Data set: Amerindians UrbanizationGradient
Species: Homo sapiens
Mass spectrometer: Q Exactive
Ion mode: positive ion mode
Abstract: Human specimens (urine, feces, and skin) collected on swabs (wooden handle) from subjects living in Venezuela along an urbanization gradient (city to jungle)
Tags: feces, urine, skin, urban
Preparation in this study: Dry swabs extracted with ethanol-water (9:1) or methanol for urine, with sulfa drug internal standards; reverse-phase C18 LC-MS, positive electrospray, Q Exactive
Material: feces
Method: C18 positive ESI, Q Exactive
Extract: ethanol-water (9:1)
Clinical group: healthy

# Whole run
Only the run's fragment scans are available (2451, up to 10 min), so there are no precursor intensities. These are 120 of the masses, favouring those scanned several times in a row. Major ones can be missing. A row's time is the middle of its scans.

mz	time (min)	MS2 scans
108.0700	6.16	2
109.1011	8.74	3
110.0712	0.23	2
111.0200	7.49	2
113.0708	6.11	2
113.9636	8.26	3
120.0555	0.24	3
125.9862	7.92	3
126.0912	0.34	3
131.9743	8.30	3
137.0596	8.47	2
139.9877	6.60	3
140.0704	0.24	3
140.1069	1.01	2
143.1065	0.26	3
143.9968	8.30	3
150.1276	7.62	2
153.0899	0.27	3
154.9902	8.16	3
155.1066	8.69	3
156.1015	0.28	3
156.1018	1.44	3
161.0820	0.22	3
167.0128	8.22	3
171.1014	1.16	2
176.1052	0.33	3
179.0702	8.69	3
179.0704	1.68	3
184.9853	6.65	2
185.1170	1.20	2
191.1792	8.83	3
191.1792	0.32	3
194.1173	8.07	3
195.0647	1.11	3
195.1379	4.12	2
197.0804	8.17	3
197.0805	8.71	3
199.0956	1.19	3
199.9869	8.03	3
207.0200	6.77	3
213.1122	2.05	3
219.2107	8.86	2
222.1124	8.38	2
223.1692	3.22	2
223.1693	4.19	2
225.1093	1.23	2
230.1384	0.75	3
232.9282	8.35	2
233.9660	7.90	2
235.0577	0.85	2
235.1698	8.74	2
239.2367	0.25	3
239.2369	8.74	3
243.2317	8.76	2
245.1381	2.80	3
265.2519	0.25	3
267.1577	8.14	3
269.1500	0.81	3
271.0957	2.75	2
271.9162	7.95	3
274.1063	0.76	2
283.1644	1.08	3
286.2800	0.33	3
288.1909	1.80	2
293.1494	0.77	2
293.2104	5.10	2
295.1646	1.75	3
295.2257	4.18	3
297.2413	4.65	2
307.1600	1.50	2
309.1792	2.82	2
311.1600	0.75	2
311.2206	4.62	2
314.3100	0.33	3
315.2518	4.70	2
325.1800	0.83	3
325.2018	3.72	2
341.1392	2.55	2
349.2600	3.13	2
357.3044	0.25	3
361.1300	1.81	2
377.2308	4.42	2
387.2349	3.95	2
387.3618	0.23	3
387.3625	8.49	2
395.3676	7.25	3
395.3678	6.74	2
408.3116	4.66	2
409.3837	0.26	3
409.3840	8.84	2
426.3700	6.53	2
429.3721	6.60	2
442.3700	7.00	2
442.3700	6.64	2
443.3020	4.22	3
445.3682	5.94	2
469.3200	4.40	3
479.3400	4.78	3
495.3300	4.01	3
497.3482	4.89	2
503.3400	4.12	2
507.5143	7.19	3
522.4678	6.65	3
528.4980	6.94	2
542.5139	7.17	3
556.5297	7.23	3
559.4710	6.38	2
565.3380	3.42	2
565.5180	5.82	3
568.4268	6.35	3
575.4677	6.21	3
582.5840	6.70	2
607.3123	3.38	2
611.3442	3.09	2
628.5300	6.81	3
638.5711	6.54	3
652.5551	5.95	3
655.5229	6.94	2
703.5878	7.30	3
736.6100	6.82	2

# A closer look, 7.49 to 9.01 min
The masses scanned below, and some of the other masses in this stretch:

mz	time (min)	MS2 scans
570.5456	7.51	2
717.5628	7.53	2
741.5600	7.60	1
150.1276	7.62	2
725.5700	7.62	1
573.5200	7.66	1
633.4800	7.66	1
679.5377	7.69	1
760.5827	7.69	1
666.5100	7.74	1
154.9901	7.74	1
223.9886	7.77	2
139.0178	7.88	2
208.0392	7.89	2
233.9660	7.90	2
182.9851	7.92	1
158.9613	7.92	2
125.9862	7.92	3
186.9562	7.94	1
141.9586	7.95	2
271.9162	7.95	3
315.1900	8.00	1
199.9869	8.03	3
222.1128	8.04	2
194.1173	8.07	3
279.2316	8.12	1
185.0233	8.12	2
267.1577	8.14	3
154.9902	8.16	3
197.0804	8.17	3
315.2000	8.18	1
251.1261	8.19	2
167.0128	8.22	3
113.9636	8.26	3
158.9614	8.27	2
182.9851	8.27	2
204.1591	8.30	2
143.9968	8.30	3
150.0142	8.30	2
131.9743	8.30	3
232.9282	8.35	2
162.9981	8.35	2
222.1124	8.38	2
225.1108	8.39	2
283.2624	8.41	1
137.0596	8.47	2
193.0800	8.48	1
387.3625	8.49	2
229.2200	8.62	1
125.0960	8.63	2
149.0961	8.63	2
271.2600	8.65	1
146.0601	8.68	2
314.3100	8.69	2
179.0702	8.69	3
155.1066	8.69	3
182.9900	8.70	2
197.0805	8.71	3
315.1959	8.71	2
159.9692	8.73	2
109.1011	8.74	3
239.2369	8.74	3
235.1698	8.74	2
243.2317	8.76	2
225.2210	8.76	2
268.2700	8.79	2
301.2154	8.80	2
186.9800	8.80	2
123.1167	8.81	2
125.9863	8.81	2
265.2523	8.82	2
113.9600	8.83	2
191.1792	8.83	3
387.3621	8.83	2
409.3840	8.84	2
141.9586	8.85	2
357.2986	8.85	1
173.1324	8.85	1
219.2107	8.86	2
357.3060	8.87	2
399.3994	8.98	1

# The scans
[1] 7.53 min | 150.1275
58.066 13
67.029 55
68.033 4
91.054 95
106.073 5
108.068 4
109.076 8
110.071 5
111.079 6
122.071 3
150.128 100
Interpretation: Ion formula C10H16N+; adduct and structure open. (p = 1.00).
Peaks:
- 58.066: C3H8N+ loss of C7H8
- 91.054: C7H7+ loss of C3H9N
- 150.128: C10H16N+ precursor

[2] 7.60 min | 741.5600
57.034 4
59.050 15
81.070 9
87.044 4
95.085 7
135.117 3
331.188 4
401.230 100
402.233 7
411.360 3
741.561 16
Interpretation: Fragments with one fitting formula: 95.085 C7H11+, 81.070 C6H9+, 59.050 C3H7O+. Ranked ion formulas (unconfirmed): C41H77N2O9+, score 0.09.

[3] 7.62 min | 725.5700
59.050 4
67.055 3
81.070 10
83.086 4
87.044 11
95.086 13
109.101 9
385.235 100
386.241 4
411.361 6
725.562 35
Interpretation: Fragments with one fitting formula: 109.101 C8H13+, 95.086 C7H11+, 87.044 C4H7O2+, 81.070 C6H9+. Ranked ion formulas (unconfirmed): C46H77O6+, score 0.43.

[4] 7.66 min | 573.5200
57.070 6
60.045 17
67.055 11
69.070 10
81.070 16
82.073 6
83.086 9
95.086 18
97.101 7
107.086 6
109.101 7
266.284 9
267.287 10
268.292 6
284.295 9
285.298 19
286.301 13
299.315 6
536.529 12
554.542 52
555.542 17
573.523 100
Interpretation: Ion formula probably C36H70NaO3+. Another ion of the same compound would help confirm this.

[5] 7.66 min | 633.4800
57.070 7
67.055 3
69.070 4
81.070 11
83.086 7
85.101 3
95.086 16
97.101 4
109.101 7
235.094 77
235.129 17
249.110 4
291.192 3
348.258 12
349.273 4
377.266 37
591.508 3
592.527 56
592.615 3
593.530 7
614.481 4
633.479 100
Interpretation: Fragments with one fitting formula: 109.101 C8H13+, 97.101 C7H13+, 95.086 C7H11+, 83.086 C6H11+, 81.070 C6H9+, 57.070 C4H9+.

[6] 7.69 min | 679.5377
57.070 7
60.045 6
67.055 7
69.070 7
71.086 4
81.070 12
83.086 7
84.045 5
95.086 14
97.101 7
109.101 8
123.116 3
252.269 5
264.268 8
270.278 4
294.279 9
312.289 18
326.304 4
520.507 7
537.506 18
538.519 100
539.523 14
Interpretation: C36H76N2O7P+; most likely C36H75N2O7P as [M+H]+. No structure assigned. (p = 0.94). Likely class: Organic phosphoric acids and derivatives.
Peaks:
- 57.070: C4H9+
- 60.045: C2H6NO+
- 67.055: C5H7+
- 69.070: C5H9+
- 81.070: C6H9+
- 83.086: C6H11+
- 84.045: C4H6NO+
- 95.086: C7H11+
- 97.101: C7H13+
- 109.101: C8H13+
- 252.269: C17H34N+
- 264.268: C18H34N+
- 270.278: C17H36NO+
- 294.279: C19H36NO+
- 312.289: C19H38NO2+
- 326.304: C20H40NO2+
- 520.507: C34H66NO2+
- 538.519: C34H68NO3+

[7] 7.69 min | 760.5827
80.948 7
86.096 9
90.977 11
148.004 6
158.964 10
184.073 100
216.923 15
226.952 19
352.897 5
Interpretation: phosphatidylcholine; PC 34:1; C42H82NO8P; [M+H]+.
Peaks:
- 86.096: C5H12N+
- 184.073: C5H15NO4P+

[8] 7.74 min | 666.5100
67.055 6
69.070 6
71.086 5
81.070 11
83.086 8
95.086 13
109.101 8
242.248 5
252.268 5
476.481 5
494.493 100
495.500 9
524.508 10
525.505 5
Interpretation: Fragments with one fitting formula: 109.101 C8H13+, 95.086 C7H11+, 83.086 C6H11+, 81.070 C6H9+, 71.086 C5H11+, 69.070 C5H9+, 67.055 C5H7+. Ranked ion formulas (unconfirmed): C42H68NO5+, score 0.49; C35H73NO8P+, score 0.15.

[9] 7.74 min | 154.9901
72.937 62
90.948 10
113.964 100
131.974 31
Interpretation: Likely inorganic or metal-containing ion. (p = 0.80)

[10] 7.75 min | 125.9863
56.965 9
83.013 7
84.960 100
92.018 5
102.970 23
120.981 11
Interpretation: Likely calcium adduct ion: CaC3H4NO2+. (p = 0.65)

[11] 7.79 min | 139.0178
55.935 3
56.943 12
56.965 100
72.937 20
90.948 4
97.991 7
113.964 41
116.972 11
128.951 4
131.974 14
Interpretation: Likely inorganic or metal-containing ion. (p = 0.80)

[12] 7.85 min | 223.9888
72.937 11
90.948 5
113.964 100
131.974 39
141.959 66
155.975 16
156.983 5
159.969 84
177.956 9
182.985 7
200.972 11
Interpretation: Likely inorganic or metal-containing ion. (p = 0.80)

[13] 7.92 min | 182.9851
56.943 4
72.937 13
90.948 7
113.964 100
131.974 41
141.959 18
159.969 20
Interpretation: Likely inorganic or metal-containing ion. (p = 0.80)

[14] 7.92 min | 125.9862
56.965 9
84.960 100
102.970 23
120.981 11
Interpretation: Likely calcium adduct ion: CaC3H4NO2+. (p = 0.65)

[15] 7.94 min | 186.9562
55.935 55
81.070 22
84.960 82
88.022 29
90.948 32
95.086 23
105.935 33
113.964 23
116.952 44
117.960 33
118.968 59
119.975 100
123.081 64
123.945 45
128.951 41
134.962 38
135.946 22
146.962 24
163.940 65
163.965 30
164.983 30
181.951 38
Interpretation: Likely inorganic or metal-containing ion. (p = 0.80)

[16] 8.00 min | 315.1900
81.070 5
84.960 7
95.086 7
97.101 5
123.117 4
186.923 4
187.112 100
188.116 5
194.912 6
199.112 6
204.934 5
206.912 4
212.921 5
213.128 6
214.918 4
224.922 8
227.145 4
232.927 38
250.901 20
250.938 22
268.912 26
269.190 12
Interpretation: Fragments with one fitting formula: 97.101 C7H13+, 95.086 C7H11+, 81.070 C6H9+.

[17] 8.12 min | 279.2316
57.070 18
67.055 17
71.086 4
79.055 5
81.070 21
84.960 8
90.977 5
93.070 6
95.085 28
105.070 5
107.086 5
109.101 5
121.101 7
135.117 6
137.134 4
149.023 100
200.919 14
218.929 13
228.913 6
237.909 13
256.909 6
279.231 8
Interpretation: Ion formula C18H31O2+; adduct and structure open.

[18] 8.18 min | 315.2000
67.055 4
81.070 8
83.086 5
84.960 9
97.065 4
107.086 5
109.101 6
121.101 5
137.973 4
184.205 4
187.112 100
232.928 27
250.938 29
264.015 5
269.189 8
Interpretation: Fragments with one fitting formula: 109.101 C8H13+, 107.086 C8H11+, 83.086 C6H11+, 81.070 C6H9+.

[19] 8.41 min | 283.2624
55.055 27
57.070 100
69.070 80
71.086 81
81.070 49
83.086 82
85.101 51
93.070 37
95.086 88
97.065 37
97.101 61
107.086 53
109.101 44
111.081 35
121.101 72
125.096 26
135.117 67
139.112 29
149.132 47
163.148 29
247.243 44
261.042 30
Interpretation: Ion formula C18H35O2+; adduct and structure open. (p = 1.00).
Peaks:
- 55.055: C4H7+
- 57.070: C4H9+
- 69.070: C5H9+
- 71.086: C5H11+
- 81.070: C6H9+
- 83.086: C6H11+
- 85.101: C6H13+
- 93.070: C7H9+
- 95.086: C7H11+
- 97.065: C6H9O+
- 97.101: C7H13+
- 107.086: C8H11+
- 109.101: C8H13+
- 111.081: C7H11O+
- 125.096: C8H13O+
- 139.112: C9H15O+
- 149.132: C11H17+
- 247.243: C18H31+ loss of 2 H2O

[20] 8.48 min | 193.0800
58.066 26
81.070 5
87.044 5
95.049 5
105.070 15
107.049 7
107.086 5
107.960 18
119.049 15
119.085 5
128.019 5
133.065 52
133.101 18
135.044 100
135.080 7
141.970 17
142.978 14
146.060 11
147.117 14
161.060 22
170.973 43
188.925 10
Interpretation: Fragments with one fitting formula: 107.086 C8H11+, 105.070 C8H9+, 81.070 C6H9+.

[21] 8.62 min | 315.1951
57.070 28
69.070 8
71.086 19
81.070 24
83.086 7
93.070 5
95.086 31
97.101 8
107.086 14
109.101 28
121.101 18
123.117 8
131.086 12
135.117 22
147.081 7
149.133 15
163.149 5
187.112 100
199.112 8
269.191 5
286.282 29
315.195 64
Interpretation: C20H27O3+; most likely C20H26O3 as [M+H]+. No structure assigned. (p = 0.82).
Peaks:
- 57.070: C4H9+
- 69.070: C5H9+
- 71.086: C5H11+
- 81.070: C6H9+
- 83.086: C6H11+
- 93.070: C7H9+
- 95.086: C7H11+
- 97.101: C7H13+
- 107.086: C8H11+
- 109.101: C8H13+
- 123.117: C9H15+
- 131.086: C10H11+
- 147.081: C10H11O+
- 149.133: C11H17+
- 163.149: C12H19+
- 187.112: C13H15O+
- 199.112: C14H15O+
- 269.191: C19H25O+ loss of CH2O2
- 315.195: C20H27O3+ precursor
Chance of each structure for C20H26O3 [M+H]+:
- CC(C)c1ccc2c(c1)C(=O)CC1C(C)(C(=O)O)CCCC21C (0.28)
- CC(C)c1ccc2c(c1)C(=O)CC1C(C)(OC=O)CCCC21C (0.16)
- C=C(CO)c1ccc2c(c1)CCC1C(C)(C(=O)O)CCCC21C (0.09)
- C=CCOc1ccc2c(c1)C1(C)CCCC(C)(C(=O)O)C1CC2 (0.08)
- something else (0.39)

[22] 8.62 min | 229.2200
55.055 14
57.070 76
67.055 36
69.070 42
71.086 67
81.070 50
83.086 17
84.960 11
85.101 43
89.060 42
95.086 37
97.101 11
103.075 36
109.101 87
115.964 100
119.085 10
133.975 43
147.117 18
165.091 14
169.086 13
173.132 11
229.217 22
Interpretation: No confident match or formula.

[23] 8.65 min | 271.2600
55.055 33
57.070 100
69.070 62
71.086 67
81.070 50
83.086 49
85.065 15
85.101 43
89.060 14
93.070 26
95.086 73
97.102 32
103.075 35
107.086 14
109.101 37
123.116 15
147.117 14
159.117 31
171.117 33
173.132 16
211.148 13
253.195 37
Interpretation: Ion formula probably C17H35O2+. (p = 0.78).
Peaks:
- 55.055: C4H7+
- 57.070: C4H9+
- 69.070: C5H9+
- 71.086: C5H11+
- 81.070: C6H9+
- 83.086: C6H11+
- 85.065: C5H9O+
- 85.101: C6H13+
- 93.070: C7H9+
- 95.086: C7H11+
- 97.102: C7H13+
- 103.075: C5H11O2+
- 107.086: C8H11+
- 109.101: C8H13+
- 123.116: C9H15+

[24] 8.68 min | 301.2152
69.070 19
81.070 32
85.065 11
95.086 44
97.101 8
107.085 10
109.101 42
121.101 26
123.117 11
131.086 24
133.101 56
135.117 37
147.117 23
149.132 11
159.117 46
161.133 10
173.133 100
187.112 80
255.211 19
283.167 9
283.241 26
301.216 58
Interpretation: Ion formula C20H29O2+; adduct and structure open. (p = 1.00).
Peaks:
- 69.070: C5H9+
- 81.070: C6H9+
- 85.065: C5H9O+
- 95.086: C7H11+
- 97.101: C7H13+
- 107.085: C8H11+
- 109.101: C8H13+
- 123.117: C9H15+
- 131.086: C10H11+
- 147.117: C11H15+
- 149.132: C11H17+
- 159.117: C12H15+
- 161.133: C12H17+
- 173.133: C13H17+
- 187.112: C13H15O+
- 255.211: C19H27+ loss of CH2O2
- 301.216: C20H29O2+ precursor

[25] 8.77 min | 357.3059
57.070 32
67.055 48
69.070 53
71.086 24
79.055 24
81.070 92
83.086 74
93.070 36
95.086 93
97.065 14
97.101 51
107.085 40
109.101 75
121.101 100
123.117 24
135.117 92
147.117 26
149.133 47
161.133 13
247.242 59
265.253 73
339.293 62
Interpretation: Fragments with one fitting formula: 149.133 C11H17+, 147.117 C11H15+, 123.117 C9H15+, 109.101 C8H13+, 107.085 C8H11+, 97.101 C7H13+, 95.086 C7H11+, 93.070 C7H9+, 83.086 C6H11+, 81.070 C6H9+, 79.055 C6H7+, 71.086 C5H11+, 69.070 C5H9+, 67.055 C5H7+, 57.070 C4H9+.

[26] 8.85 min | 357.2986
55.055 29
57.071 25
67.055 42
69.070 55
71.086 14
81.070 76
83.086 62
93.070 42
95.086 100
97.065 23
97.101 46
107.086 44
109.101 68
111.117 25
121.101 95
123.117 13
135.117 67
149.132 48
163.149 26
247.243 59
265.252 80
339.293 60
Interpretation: Lipid MG 18:1 (C21H40O4, [M+H]+); chains and positions are not fixed. (p = 0.96).
Peaks:
- 55.055: C4H7+
- 57.071: C4H9+
- 67.055: C5H7+
- 69.070: C5H9+
- 71.086: C5H11+
- 81.070: C6H9+
- 83.086: C6H11+
- 93.070: C7H9+
- 95.086: C7H11+
- 97.065: C6H9O+
- 97.101: C7H13+
- 107.086: C8H11+
- 109.101: C8H13+
- 111.117: C8H15+
- 123.117: C9H15+
- 149.132: C11H17+
- 163.149: C12H19+
- 247.243: C18H31+
- 265.252: C18H33O+ loss of C3H8O3

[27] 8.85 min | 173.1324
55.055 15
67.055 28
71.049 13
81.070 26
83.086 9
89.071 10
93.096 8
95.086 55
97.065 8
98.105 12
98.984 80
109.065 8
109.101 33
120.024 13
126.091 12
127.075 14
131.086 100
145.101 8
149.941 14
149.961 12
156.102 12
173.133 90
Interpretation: Ion formula C13H17+; adduct and structure open. (p = 0.96).
Peaks:
- 55.055: C4H7+
- 67.055: C5H7+
- 81.070: C6H9+ loss of C7H8
- 83.086: C6H11+ loss of C7H6
- 95.086: C7H11+ loss of C6H6
- 109.101: C8H13+ loss of C5H4
- 131.086: C10H11+ loss of C3H6
- 145.101: C11H13+ loss of C2H4
- 173.133: C13H17+ precursor

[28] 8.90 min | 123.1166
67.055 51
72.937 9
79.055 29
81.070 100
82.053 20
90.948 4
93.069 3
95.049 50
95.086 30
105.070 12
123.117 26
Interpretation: Ion formula C9H15+; adduct and structure open. (p = 0.98).
Peaks:
- 67.055: C5H7+ loss of C4H8
- 79.055: C6H7+ loss of C3H8
- 81.070: C6H9+ loss of C3H6
- 95.086: C7H11+ loss of C2H4
- 123.117: C9H15+ precursor

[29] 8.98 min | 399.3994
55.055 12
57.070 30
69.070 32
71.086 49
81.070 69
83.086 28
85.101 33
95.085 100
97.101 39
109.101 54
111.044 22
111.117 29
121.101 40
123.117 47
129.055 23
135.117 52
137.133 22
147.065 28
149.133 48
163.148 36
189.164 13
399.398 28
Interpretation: Ion formula C29H51+; adduct and structure open. (p = 0.92). Likely class: Steroids and steroid derivatives.
Peaks:
- 55.055: C4H7+
- 57.070: C4H9+
- 69.070: C5H9+
- 71.086: C5H11+
- 81.070: C6H9+
- 83.086: C6H11+
- 85.101: C6H13+
- 95.085: C7H11+
- 97.101: C7H13+
- 109.101: C8H13+
- 111.117: C8H15+
- 123.117: C9H15+
- 137.133: C10H17+
- 149.133: C11H17+
- 163.148: C12H19+
- 189.164: C14H21+
- 399.398: C29H51+ precursor

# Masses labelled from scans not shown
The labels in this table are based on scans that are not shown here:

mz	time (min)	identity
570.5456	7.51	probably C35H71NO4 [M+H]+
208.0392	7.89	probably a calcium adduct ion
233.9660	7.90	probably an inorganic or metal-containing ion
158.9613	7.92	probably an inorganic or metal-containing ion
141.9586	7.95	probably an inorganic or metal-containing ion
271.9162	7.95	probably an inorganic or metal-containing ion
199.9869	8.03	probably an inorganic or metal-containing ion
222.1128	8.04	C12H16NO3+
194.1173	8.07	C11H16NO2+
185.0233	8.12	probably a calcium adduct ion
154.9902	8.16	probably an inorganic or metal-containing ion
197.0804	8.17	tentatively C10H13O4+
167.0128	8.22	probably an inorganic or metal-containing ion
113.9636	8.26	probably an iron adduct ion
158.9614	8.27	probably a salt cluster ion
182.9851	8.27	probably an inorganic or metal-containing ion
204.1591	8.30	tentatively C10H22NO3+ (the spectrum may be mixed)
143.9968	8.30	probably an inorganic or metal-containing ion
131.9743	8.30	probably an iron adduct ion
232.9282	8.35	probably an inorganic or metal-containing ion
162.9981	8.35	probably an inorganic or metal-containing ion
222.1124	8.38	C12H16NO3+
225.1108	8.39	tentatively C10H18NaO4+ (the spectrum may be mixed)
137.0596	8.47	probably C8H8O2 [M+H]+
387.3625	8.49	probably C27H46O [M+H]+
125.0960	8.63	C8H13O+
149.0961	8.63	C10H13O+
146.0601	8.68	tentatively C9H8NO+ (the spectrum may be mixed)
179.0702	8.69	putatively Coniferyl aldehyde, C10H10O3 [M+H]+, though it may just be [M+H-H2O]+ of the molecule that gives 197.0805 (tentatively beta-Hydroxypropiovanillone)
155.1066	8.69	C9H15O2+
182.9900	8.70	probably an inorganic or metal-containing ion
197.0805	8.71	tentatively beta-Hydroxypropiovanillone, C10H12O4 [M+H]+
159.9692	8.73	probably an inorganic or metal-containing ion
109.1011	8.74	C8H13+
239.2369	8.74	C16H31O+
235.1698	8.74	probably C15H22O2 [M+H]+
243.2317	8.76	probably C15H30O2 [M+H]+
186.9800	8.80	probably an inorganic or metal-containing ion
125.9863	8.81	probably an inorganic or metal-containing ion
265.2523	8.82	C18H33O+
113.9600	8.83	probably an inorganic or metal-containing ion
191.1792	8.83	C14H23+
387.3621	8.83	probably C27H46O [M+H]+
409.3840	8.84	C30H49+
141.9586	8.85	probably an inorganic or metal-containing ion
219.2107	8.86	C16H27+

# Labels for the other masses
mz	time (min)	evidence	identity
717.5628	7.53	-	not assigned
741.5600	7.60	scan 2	not assigned
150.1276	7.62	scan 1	C10H16N+
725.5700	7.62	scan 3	not assigned
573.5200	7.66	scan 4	tentatively C36H70NaO3+
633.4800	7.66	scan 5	not assigned
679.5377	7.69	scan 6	probably C36H75N2O7P [M+H]+
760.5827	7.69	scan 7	PC 34:1, C42H82NO8P [M+H]+
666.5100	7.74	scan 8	not assigned
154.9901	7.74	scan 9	probably an inorganic or metal-containing ion
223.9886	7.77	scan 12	probably an inorganic or metal-containing ion
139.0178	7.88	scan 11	probably an inorganic or metal-containing ion
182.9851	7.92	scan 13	probably an inorganic or metal-containing ion
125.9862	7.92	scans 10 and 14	probably a calcium adduct ion
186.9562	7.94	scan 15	probably an inorganic or metal-containing ion
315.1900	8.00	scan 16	not assigned
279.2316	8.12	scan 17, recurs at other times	probably C18H31O2+ (perhaps background, or a peak's tail)
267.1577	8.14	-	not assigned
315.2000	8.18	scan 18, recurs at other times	not assigned (perhaps background, or a peak's tail)
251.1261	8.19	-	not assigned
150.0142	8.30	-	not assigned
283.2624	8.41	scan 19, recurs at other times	C18H35O2+ (perhaps background, or a peak's tail)
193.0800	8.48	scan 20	not assigned
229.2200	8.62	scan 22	not assigned
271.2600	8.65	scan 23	tentatively C17H35O2+
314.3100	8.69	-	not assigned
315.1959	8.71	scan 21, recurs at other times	probably C20H26O3 [M+H]+ (perhaps background, or a peak's tail)
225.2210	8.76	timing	probably [M+H-H2O]+ of the molecule that gives 243.2317 (C15H30O2)
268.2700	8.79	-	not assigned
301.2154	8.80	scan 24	C20H29O2+
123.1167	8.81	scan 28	C9H15+
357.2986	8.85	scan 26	MG 18:1, C21H40O4 [M+H]+
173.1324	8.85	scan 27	C13H17+
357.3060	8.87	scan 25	not assigned
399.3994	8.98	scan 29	C29H51+

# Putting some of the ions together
- At 8.76 min, 2 masses probably come from one molecule, C15H30O2: 243.2317 [M+H]+ and 225.2210 [M+H-H2O]+.